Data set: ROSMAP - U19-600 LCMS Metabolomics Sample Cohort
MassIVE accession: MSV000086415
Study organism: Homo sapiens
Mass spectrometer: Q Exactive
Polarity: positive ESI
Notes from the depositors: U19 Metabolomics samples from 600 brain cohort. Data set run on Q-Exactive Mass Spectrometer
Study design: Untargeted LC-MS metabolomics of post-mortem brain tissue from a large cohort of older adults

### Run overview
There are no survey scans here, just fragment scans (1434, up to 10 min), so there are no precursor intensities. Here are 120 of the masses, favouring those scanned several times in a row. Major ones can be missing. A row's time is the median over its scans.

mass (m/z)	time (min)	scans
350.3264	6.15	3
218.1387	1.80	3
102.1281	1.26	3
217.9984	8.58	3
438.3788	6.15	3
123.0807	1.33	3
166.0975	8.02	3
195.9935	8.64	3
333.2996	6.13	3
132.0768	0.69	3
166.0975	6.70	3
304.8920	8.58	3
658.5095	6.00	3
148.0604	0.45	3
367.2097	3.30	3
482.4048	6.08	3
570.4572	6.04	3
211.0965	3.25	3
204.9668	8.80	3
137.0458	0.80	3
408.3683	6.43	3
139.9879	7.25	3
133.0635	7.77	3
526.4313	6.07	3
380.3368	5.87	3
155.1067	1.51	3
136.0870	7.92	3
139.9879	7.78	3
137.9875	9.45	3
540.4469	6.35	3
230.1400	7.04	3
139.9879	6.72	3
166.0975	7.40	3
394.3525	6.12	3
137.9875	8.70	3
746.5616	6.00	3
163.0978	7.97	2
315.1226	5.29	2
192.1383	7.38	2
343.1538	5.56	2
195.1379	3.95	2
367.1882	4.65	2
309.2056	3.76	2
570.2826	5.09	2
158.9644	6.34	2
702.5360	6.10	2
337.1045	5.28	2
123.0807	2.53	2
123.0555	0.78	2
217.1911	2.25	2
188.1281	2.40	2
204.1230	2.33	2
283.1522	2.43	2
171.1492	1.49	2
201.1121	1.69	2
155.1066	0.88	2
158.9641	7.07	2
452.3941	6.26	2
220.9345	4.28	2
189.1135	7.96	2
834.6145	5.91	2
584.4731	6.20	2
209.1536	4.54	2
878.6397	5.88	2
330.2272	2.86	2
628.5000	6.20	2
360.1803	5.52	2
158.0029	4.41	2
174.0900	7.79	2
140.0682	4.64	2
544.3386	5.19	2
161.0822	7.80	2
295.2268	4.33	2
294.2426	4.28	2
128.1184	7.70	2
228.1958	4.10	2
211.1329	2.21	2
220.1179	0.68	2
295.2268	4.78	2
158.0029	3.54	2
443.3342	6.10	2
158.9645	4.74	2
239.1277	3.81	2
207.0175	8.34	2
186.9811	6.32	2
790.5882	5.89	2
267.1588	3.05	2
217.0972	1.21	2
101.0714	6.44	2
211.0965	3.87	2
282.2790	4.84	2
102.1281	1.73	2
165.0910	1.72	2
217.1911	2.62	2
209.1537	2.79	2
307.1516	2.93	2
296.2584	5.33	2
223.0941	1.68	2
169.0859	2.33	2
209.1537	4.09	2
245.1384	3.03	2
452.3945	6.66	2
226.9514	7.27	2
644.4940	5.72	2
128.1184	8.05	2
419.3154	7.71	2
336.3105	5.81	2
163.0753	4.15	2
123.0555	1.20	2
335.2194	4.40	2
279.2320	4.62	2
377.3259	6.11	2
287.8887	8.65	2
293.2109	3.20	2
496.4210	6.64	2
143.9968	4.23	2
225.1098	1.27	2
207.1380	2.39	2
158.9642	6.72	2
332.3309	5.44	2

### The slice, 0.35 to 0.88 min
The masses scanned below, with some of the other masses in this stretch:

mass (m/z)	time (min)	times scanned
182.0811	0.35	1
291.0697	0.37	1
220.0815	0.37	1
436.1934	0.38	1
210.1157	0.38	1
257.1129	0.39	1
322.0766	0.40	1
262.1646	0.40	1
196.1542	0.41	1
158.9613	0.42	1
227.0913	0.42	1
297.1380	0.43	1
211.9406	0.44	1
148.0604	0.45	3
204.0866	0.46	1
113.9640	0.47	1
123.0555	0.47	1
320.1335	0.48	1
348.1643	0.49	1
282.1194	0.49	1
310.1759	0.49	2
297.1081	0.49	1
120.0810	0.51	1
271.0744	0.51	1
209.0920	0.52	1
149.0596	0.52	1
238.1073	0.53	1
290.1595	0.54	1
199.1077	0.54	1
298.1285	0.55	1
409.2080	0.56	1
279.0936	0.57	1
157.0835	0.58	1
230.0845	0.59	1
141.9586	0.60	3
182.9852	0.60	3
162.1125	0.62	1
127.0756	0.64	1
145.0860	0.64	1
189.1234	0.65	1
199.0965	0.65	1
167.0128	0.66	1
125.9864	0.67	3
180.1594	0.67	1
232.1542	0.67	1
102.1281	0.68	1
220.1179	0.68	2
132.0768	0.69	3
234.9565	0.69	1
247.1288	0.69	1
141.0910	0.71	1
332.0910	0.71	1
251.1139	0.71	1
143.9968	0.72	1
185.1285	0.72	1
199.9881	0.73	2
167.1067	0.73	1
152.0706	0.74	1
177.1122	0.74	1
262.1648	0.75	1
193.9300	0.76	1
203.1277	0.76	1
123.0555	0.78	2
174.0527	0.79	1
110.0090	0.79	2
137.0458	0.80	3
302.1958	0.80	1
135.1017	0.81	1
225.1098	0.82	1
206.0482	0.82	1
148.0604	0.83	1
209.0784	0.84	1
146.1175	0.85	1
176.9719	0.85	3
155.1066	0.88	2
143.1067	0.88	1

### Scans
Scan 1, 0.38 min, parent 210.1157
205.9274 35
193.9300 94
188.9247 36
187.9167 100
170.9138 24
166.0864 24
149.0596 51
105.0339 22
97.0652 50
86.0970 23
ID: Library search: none. No formula scored well. By mass alone: 86.0970 C5H12N+. Possible markers: 86.0970 (leucine or isoleucine immonium).

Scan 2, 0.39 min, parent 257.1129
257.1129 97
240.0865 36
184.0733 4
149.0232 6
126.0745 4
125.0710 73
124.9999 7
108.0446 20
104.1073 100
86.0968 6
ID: Tentatively 1-(beta-Ribofuranosyl)-1,4-dihydronicotinamide, NC(=O)C1=CN(C2OC(CO)C(O)C2O)C=CC1 (C11H16N2O5, [M+H]+). Confidence 0.52.
Peak formulas, by exact mass: m/z 86.0968 C5H12N+ | m/z 104.1073 C5H14NO+ | m/z 108.0446 C6H6NO+ | m/z 125.0710 C6H9N2O+ | m/z 149.0232 C8H5O3+ | m/z 240.0865 C11H14NO5+ (NH3 lost) | m/z 257.1129 C11H17N2O5+ precursor
Ranked candidates for C11H16N2O5 [M+H]+: 0.52 1-(beta-Ribofuranosyl)-1,4-dihydronicotinamide, NC(=O)C1=CN(C2OC(CO)C(O)C2O)C=CC1 | 0.04 O=C(NC1OC(CO)C(O)C1O)C1=CN=CCC1 | 0.44 none of these

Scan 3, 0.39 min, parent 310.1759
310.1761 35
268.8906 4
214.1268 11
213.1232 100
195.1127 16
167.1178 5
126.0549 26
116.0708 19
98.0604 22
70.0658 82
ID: [M+H]+ of C15H23N3O4; probably Pro-Pro-Pro, O=C(O)C1CCCN1C(=O)C1CCCN1C(=O)C1CCCN1 or a near isomer. Confidence 0.78. Class: Polypeptides.
Peak formulas, by exact mass: m/z 70.0658 C4H8N+ | m/z 98.0604 C5H8NO+ | m/z 116.0708 C5H10NO2+ | m/z 126.0549 C6H8NO2+ | m/z 167.1178 C9H15N2O+ | m/z 195.1127 C10H15N2O2+ | m/z 213.1232 C10H17N2O3+ (C5H7NO lost) | m/z 310.1761 C15H24N3O4+ precursor

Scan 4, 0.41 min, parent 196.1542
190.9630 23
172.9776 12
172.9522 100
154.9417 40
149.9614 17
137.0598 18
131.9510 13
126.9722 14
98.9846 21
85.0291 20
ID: Ion formula probably C8H22NO4+. This spectrum alone may not be enough to confirm it. Some main peaks are unassigned, so the spectrum may be mixed.

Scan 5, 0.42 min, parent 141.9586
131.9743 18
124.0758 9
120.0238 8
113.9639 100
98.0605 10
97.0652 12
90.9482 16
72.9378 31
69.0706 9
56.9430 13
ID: Likely inorganic or metal-containing ion. Confidence 0.80.

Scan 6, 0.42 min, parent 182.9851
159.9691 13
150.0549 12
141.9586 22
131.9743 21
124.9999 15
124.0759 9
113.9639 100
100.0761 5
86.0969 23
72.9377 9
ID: Likely inorganic or metal-containing ion. Confidence 0.80.

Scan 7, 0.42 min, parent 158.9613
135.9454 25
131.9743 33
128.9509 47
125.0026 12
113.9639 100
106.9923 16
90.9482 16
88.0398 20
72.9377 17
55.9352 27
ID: Likely salt cluster ion. Confidence 0.80.

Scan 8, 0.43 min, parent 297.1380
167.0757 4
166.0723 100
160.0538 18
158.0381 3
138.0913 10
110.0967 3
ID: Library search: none. No formula scored well. By mass alone: 138.0913 C8H12NO+.

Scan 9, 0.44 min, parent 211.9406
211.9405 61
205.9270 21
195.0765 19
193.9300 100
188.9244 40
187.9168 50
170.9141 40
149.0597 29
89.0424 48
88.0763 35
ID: Likely inorganic or metal-containing ion. Confidence 0.80.

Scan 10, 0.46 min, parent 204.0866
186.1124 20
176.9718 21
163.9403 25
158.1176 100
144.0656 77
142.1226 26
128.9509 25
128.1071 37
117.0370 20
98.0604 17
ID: Ion C8H14NO5+, likely [M+H]+ of C8H13NO5; structure open. Some main peaks are unassigned, so the spectrum may be mixed.

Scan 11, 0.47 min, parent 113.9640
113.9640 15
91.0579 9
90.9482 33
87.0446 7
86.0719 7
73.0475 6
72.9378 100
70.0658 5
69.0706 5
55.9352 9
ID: Probably not a sample metabolite as such: iron adduct ion, FeC2H4NO+. Confidence 0.97.

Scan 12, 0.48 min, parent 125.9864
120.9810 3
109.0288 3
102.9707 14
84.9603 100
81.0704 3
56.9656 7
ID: Probably not a sample metabolite as such: calcium adduct ion, CaC3H4NO2+. Confidence 0.65.

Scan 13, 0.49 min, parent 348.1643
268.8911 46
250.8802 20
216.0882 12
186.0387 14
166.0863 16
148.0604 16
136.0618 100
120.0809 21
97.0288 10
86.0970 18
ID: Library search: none. No formula scored well. By mass alone: 136.0618 C5H6N5+, 120.0809 C8H10N+, 97.0288 C5H5O2+, 86.0970 C5H12N+. Possible markers: 136.0618 (protonated adenine), 120.0809 (phenylalanine immonium), 86.0970 (leucine or isoleucine immonium).

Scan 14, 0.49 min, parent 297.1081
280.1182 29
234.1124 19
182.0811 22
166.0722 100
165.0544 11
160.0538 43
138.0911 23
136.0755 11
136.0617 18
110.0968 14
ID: Tentatively Aspartyltyrosine, NC(CC(=O)O)C(=O)NC(Cc1ccc(O)cc1)C(=O)O or a related isomer (C13H16N2O6, [M+H]+). Confidence 0.51.
Peak formulas, by exact mass: m/z 110.0968 C7H12N+ | m/z 136.0617 C4H10NO4+ | m/z 136.0755 C8H10NO+ | m/z 138.0911 C8H12NO+ | m/z 165.0544 C9H9O3+ | m/z 166.0722 C5H12NO5+ | m/z 182.0811 C9H12NO3+
Ranked candidates for C13H16N2O6 [M+H]+: 0.39 Aspartyltyrosine, NC(CC(=O)O)C(=O)NC(Cc1ccc(O)cc1)C(=O)O | 0.61 none of these

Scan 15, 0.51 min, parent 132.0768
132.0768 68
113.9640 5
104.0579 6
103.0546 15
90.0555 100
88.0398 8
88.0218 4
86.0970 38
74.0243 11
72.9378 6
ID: Likely Creatine, CN(CC(=O)O)C(=N)N (C4H9N3O2, [M+H]+). Confidence 0.85. Class: Carboxylic acids and derivatives.
Peak formulas, by exact mass: m/z 74.0243 C2H4NO2+ (C2H6N2 lost) | m/z 88.0398 C3H6NO2+ (CH4N2 lost) | m/z 90.0555 C3H8NO2+ (CH2N2 lost) | m/z 132.0768 C4H10N3O2+ precursor
Ranked candidates for C4H9N3O2 [M+H]+: 0.85 Creatine, CN(CC(=O)O)C(=N)N | 0.15 none of these

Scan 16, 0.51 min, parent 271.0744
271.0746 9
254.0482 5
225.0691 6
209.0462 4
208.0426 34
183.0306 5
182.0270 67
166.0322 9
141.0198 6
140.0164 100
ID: Likely 3-(Cystein-S-yl)paracetamol, CC(=O)Nc1ccc(O)c(SCC(N)C(=O)O)c1 (C11H14N2O4S, [M+H]+). Confidence 0.76. Class: Carboxylic acids and derivatives.
Peak formulas, by exact mass: m/z 140.0164 C6H6NOS+ | m/z 166.0322 C8H8NOS+ | m/z 182.0270 C8H8NO2S+ from *Sc1cc(NC(C)=O)ccc1O | m/z 208.0426 C10H10NO2S+ (CH5NO2 lost) | m/z 225.0691 C10H13N2O2S+ (CH2O2 lost) | m/z 254.0482 C11H12NO4S+ (NH3 lost) | m/z 271.0746 C11H15N2O4S+ precursor
Ranked candidates for C11H14N2O4S [M+H]+: 0.76 3-(Cystein-S-yl)paracetamol, CC(=O)Nc1ccc(O)c(SCC(N)C(=O)O)c1 | 0.24 none of these

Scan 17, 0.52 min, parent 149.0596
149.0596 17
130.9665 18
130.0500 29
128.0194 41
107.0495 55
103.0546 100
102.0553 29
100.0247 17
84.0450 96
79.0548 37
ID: Ion C9H9O2+, likely [M+H]+ of C9H8O2; structure open. Some main peaks are unassigned, so the spectrum may be mixed.

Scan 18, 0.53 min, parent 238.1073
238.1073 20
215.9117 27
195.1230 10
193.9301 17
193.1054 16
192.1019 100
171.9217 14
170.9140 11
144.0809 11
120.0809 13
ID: Ion C12H16NO4+, likely [M+H]+ of C12H15NO4; structure open. Confidence 0.86. Class: Carboxylic acids and derivatives.
Peak formulas, by exact mass: m/z 120.0809 C8H10N+ | m/z 144.0809 C10H10N+ (C2H6O4 lost) | m/z 192.1019 C11H14NO2+ (CH2O2 lost) | m/z 238.1073 C12H16NO4+ precursor

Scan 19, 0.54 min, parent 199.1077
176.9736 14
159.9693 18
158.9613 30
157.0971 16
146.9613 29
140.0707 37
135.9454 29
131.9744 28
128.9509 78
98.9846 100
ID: The ion is C9H15N2O3+. This scan alone may not settle the call. Some main peaks are unassigned, so the spectrum may be mixed.

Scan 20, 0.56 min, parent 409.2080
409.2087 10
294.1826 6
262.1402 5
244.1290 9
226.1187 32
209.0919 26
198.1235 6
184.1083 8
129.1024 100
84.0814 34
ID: [M+H]+ of C19H28N4O6; probably Asp-Lys-Phe, NCCCCC(NC(=O)C(N)CC(=O)O)C(=O)NC(Cc1ccccc1)C(=O)O or a near isomer. Confidence 0.71. Class: Polypeptides.
Peak formulas, by exact mass: m/z 84.0814 C5H10N+ | m/z 129.1024 C6H13N2O+ | m/z 184.1083 C8H14N3O2+ | m/z 198.1235 C9H16N3O2+ | m/z 209.0919 C10H13N2O3+ | m/z 226.1187 C10H16N3O3+ | m/z 244.1290 C10H18N3O4+ | m/z 262.1402 C10H20N3O5+ | m/z 294.1826 C15H24N3O3+ | m/z 409.2087 C19H29N4O6+ precursor

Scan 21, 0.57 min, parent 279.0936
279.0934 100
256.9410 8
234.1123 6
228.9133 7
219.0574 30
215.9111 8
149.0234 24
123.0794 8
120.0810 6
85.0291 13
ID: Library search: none. No formula scored well. By mass alone: 120.0810 C8H10N+. Possible markers: 120.0810 (phenylalanine immonium).

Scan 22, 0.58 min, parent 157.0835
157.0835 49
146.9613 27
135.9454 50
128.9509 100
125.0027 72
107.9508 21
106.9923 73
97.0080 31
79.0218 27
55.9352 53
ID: Ion formula probably C6H14NaO3+. Another ion of the same compound would help confirm this. Some main peaks are unassigned, so the spectrum may be mixed.

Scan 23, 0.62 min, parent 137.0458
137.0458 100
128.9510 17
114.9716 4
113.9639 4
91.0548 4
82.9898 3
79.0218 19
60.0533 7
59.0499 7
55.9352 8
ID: The ion is C5H5N4O+. This scan alone may not settle the call.

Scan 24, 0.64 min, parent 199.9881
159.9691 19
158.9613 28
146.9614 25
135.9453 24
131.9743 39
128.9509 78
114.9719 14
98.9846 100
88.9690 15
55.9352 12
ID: Likely inorganic or metal-containing ion. Confidence 0.80.

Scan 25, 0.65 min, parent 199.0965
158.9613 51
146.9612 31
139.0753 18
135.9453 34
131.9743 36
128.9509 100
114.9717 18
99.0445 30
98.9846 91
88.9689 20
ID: The ion is C10H15O4+. This scan alone may not settle the call. Some main peaks are unassigned, so the spectrum may be mixed.

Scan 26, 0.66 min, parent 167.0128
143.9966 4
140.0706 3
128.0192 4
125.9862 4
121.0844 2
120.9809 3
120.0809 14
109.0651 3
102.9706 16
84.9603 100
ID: Probably not a sample metabolite as such: calcium adduct ion, CaC5H7N2O2+. Confidence 0.86.

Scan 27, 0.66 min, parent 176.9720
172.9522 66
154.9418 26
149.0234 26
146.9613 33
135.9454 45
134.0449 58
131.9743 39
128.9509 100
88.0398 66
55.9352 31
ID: Likely inorganic or metal-containing ion. Confidence 0.80.

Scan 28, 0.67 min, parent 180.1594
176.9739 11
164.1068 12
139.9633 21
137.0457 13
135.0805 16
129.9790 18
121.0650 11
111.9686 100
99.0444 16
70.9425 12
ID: Likely inorganic or metal-containing ion. This scan alone may not settle the call. Confidence 0.78.

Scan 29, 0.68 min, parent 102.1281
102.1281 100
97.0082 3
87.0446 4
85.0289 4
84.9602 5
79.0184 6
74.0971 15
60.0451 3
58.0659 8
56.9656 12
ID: Tentatively Triethylamine, CCN(CC)CC (C6H15N, [M+H]+).

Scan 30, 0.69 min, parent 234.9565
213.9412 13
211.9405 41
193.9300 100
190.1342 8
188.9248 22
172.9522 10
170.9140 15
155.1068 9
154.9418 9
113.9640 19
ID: Likely inorganic or metal-containing ion. Confidence 0.80.

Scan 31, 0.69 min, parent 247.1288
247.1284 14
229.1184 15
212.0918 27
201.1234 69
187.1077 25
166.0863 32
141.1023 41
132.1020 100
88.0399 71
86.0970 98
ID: Ion C10H19N2O5+, likely [M+H]+ of C10H18N2O5; structure open. Confidence 0.98. Class: Carboxylic acids and derivatives.
Peak formulas, by exact mass: m/z 86.0970 C5H12N+ | m/z 88.0399 C3H6NO2+ | m/z 132.1020 C6H14NO2+ | m/z 141.1023 C7H13N2O+ | m/z 166.0863 C9H12NO2+ | m/z 187.1077 C8H15N2O3+ (C2H4O2 lost) | m/z 201.1234 C9H17N2O3+ (CH2O2 lost) | m/z 212.0918 C10H14NO4+ (H2O + NH3 lost) | m/z 229.1184 C10H17N2O4+ (H2O lost) | m/z 247.1284 C10H19N2O5+ precursor

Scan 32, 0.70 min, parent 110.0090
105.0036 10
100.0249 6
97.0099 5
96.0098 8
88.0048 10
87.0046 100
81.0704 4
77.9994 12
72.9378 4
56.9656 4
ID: Probably not a sample metabolite as such: magnesium adduct ion, MgC3H4NO2+. Confidence 0.94.

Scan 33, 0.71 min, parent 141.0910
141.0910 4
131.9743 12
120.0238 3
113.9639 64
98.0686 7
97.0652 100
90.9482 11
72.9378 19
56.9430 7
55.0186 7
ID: The ion is C8H13O2+. Some main peaks are unassigned, so the spectrum may be mixed.

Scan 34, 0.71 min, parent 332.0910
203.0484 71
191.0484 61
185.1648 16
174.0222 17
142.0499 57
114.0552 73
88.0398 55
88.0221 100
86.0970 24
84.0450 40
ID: Ion C12H18N3O6S+, likely [M+H]+ of C12H17N3O6S; structure open. Confidence 0.81. Class: Carboxylic acids and derivatives.
Peak formulas, by exact mass: m/z 84.0450 C4H6NO+ | m/z 86.0970 C5H12N+ | m/z 88.0221 C3H6NS+ | m/z 88.0398 C3H6NO2+ | m/z 114.0552 C5H8NO2+ | m/z 142.0499 C6H8NO3+ | m/z 174.0222 C6H8NO3S+ | m/z 191.0484 C6H11N2O3S+ | m/z 203.0484 C7H11N2O3S+

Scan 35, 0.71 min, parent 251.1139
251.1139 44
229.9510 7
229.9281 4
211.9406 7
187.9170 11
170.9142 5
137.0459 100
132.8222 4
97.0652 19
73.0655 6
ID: Ion C11H15N4O3+, likely [M+H]+ of C11H14N4O3; structure open. This scan alone may not settle the call. Confidence 0.74.
Peak formulas, by exact mass: m/z 73.0655 C4H9O+ | m/z 97.0652 C6H9O+ | m/z 137.0459 C5H5N4O+ | m/z 251.1139 C11H15N4O3+ precursor
Ranked candidates for C11H14N4O3 [M+H]+: 0.11 O=C(O)CCCCCn1cnc2c(=O)[nH]cnc21 (in silico) | 0.07 Aristeromycin M, CC1CC(n2cnc3c(=O)[nH]cnc32)C(O)C1O | 0.82 none of these

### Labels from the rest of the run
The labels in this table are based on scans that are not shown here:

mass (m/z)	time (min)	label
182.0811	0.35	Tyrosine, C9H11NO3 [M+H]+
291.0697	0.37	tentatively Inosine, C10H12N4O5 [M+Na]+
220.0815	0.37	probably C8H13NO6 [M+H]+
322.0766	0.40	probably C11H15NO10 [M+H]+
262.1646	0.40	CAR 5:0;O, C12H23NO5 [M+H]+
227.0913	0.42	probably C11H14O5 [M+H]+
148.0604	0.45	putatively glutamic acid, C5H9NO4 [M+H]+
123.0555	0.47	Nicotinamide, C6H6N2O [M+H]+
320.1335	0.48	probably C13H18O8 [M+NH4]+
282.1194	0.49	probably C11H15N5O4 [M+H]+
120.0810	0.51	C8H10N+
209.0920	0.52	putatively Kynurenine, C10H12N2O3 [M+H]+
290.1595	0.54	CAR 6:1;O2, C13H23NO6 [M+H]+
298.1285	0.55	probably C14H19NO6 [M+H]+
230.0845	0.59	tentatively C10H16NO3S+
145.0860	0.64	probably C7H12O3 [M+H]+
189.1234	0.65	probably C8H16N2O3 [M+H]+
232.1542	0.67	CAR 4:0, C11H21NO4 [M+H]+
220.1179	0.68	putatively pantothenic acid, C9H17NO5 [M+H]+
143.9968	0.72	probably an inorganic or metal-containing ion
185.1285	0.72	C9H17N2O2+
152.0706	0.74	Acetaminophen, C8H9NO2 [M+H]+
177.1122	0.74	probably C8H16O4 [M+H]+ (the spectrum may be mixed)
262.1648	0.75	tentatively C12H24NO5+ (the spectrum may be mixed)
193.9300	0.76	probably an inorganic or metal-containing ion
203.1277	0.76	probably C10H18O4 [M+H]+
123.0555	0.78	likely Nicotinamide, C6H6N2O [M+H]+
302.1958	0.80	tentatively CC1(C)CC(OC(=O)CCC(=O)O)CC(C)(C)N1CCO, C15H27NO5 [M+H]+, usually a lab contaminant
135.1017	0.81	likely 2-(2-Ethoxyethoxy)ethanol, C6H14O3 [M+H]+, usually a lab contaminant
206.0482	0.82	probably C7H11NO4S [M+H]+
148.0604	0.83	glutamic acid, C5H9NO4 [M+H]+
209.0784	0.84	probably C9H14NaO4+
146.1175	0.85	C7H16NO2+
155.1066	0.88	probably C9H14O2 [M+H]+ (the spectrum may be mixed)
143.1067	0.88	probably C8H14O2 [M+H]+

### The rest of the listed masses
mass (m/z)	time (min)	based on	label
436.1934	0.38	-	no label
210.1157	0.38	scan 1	no label
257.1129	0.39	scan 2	tentatively 1-(beta-Ribofuranosyl)-1,4-dihydronicotinamide, C11H16N2O5 [M+H]+
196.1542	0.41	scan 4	tentatively C8H22NO4+ (the spectrum may be mixed)
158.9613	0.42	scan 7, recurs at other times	probably a salt cluster ion (perhaps background, or a peak's tail)
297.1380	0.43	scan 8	no label
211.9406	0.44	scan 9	probably an inorganic or metal-containing ion
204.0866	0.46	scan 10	probably C8H13NO5 [M+H]+ (the spectrum may be mixed)
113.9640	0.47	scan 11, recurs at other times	probably an iron adduct ion (perhaps background, or a peak's tail)
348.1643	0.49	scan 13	no label
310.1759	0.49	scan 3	likely Pro-Pro-Pro or an isomer, C15H23N3O4 [M+H]+
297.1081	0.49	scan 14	tentatively Aspartyltyrosine or an isomer, C13H16N2O6 [M+H]+
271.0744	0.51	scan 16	likely 3-(Cystein-S-yl)paracetamol, C11H14N2O4S [M+H]+
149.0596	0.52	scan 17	probably C9H8O2 [M+H]+ (the spectrum may be mixed)
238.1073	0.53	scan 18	probably C12H15NO4 [M+H]+
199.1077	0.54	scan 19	probably C9H15N2O3+ (the spectrum may be mixed)
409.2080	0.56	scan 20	likely Asp-Lys-Phe or an isomer, C19H28N4O6 [M+H]+
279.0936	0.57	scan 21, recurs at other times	no label (perhaps background, or a peak's tail)
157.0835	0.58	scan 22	tentatively C6H14NaO3+ (the spectrum may be mixed)
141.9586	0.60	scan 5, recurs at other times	probably an inorganic or metal-containing ion (perhaps background, or a peak's tail)
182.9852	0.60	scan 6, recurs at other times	probably an inorganic or metal-containing ion (perhaps background, or a peak's tail)
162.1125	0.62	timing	probably [M+NH4]+ of the molecule that gives 145.0860 (C7H12O3)
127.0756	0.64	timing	probably [M+H-H2O]+ of the molecule that gives 145.0860 (C7H12O3)
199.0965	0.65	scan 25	probably C10H15O4+ (the spectrum may be mixed)
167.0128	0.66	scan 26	probably a calcium adduct ion
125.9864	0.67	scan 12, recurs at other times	probably a calcium adduct ion (perhaps background, or a peak's tail)
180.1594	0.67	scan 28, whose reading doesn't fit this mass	no label
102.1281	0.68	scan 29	tentatively Triethylamine, C6H15N [M+H]+, usually a lab contaminant
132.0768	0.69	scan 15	likely Creatine, C4H9N3O2 [M+H]+
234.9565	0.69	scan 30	probably an inorganic or metal-containing ion
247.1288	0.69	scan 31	probably C10H18N2O5 [M+H]+
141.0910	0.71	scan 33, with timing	probably [M+H-2H2O]+ of the molecule that gives 177.1122 (C8H16O4)
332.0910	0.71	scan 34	probably C12H17N3O6S [M+H]+
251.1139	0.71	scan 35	probably C11H14N4O3 [M+H]+
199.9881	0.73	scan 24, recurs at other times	probably an inorganic or metal-containing ion (perhaps background, or a peak's tail)
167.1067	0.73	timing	probably [M+H-2H2O]+ of the molecule that gives 203.1277 (C10H18O4)
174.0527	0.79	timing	probably [M+Na]+ of the molecule that gives 152.0706 (Acetaminophen)
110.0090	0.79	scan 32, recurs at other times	probably a magnesium adduct ion (perhaps background, or a peak's tail)
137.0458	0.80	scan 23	probably C5H5N4O+
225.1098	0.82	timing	probably [M+Na]+ of the molecule that gives 203.1277 (C10H18O4)
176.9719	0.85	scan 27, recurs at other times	probably an inorganic or metal-containing ion (perhaps background, or a peak's tail)

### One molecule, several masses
- At 0.64 min, 3 masses probably come from one molecule, C7H12O3: 145.0860 [M+H]+, 162.1125 [M+NH4]+ and 127.0756 [M+H-H2O]+.
- At 0.74 min, 2 masses probably come from one molecule, Acetaminophen (C8H9NO2): 152.0706 [M+H]+ and 174.0527 [M+Na]+.
- At 0.74 min, 2 masses probably come from one molecule, C8H16O4: 177.1122 [M+H]+ and 141.0910 [M+H-2H2O]+.
- At 0.76 min, 3 masses probably come from one molecule, C10H18O4: 203.1277 [M+H]+, 225.1098 [M+Na]+ and 167.1067 [M+H-2H2O]+.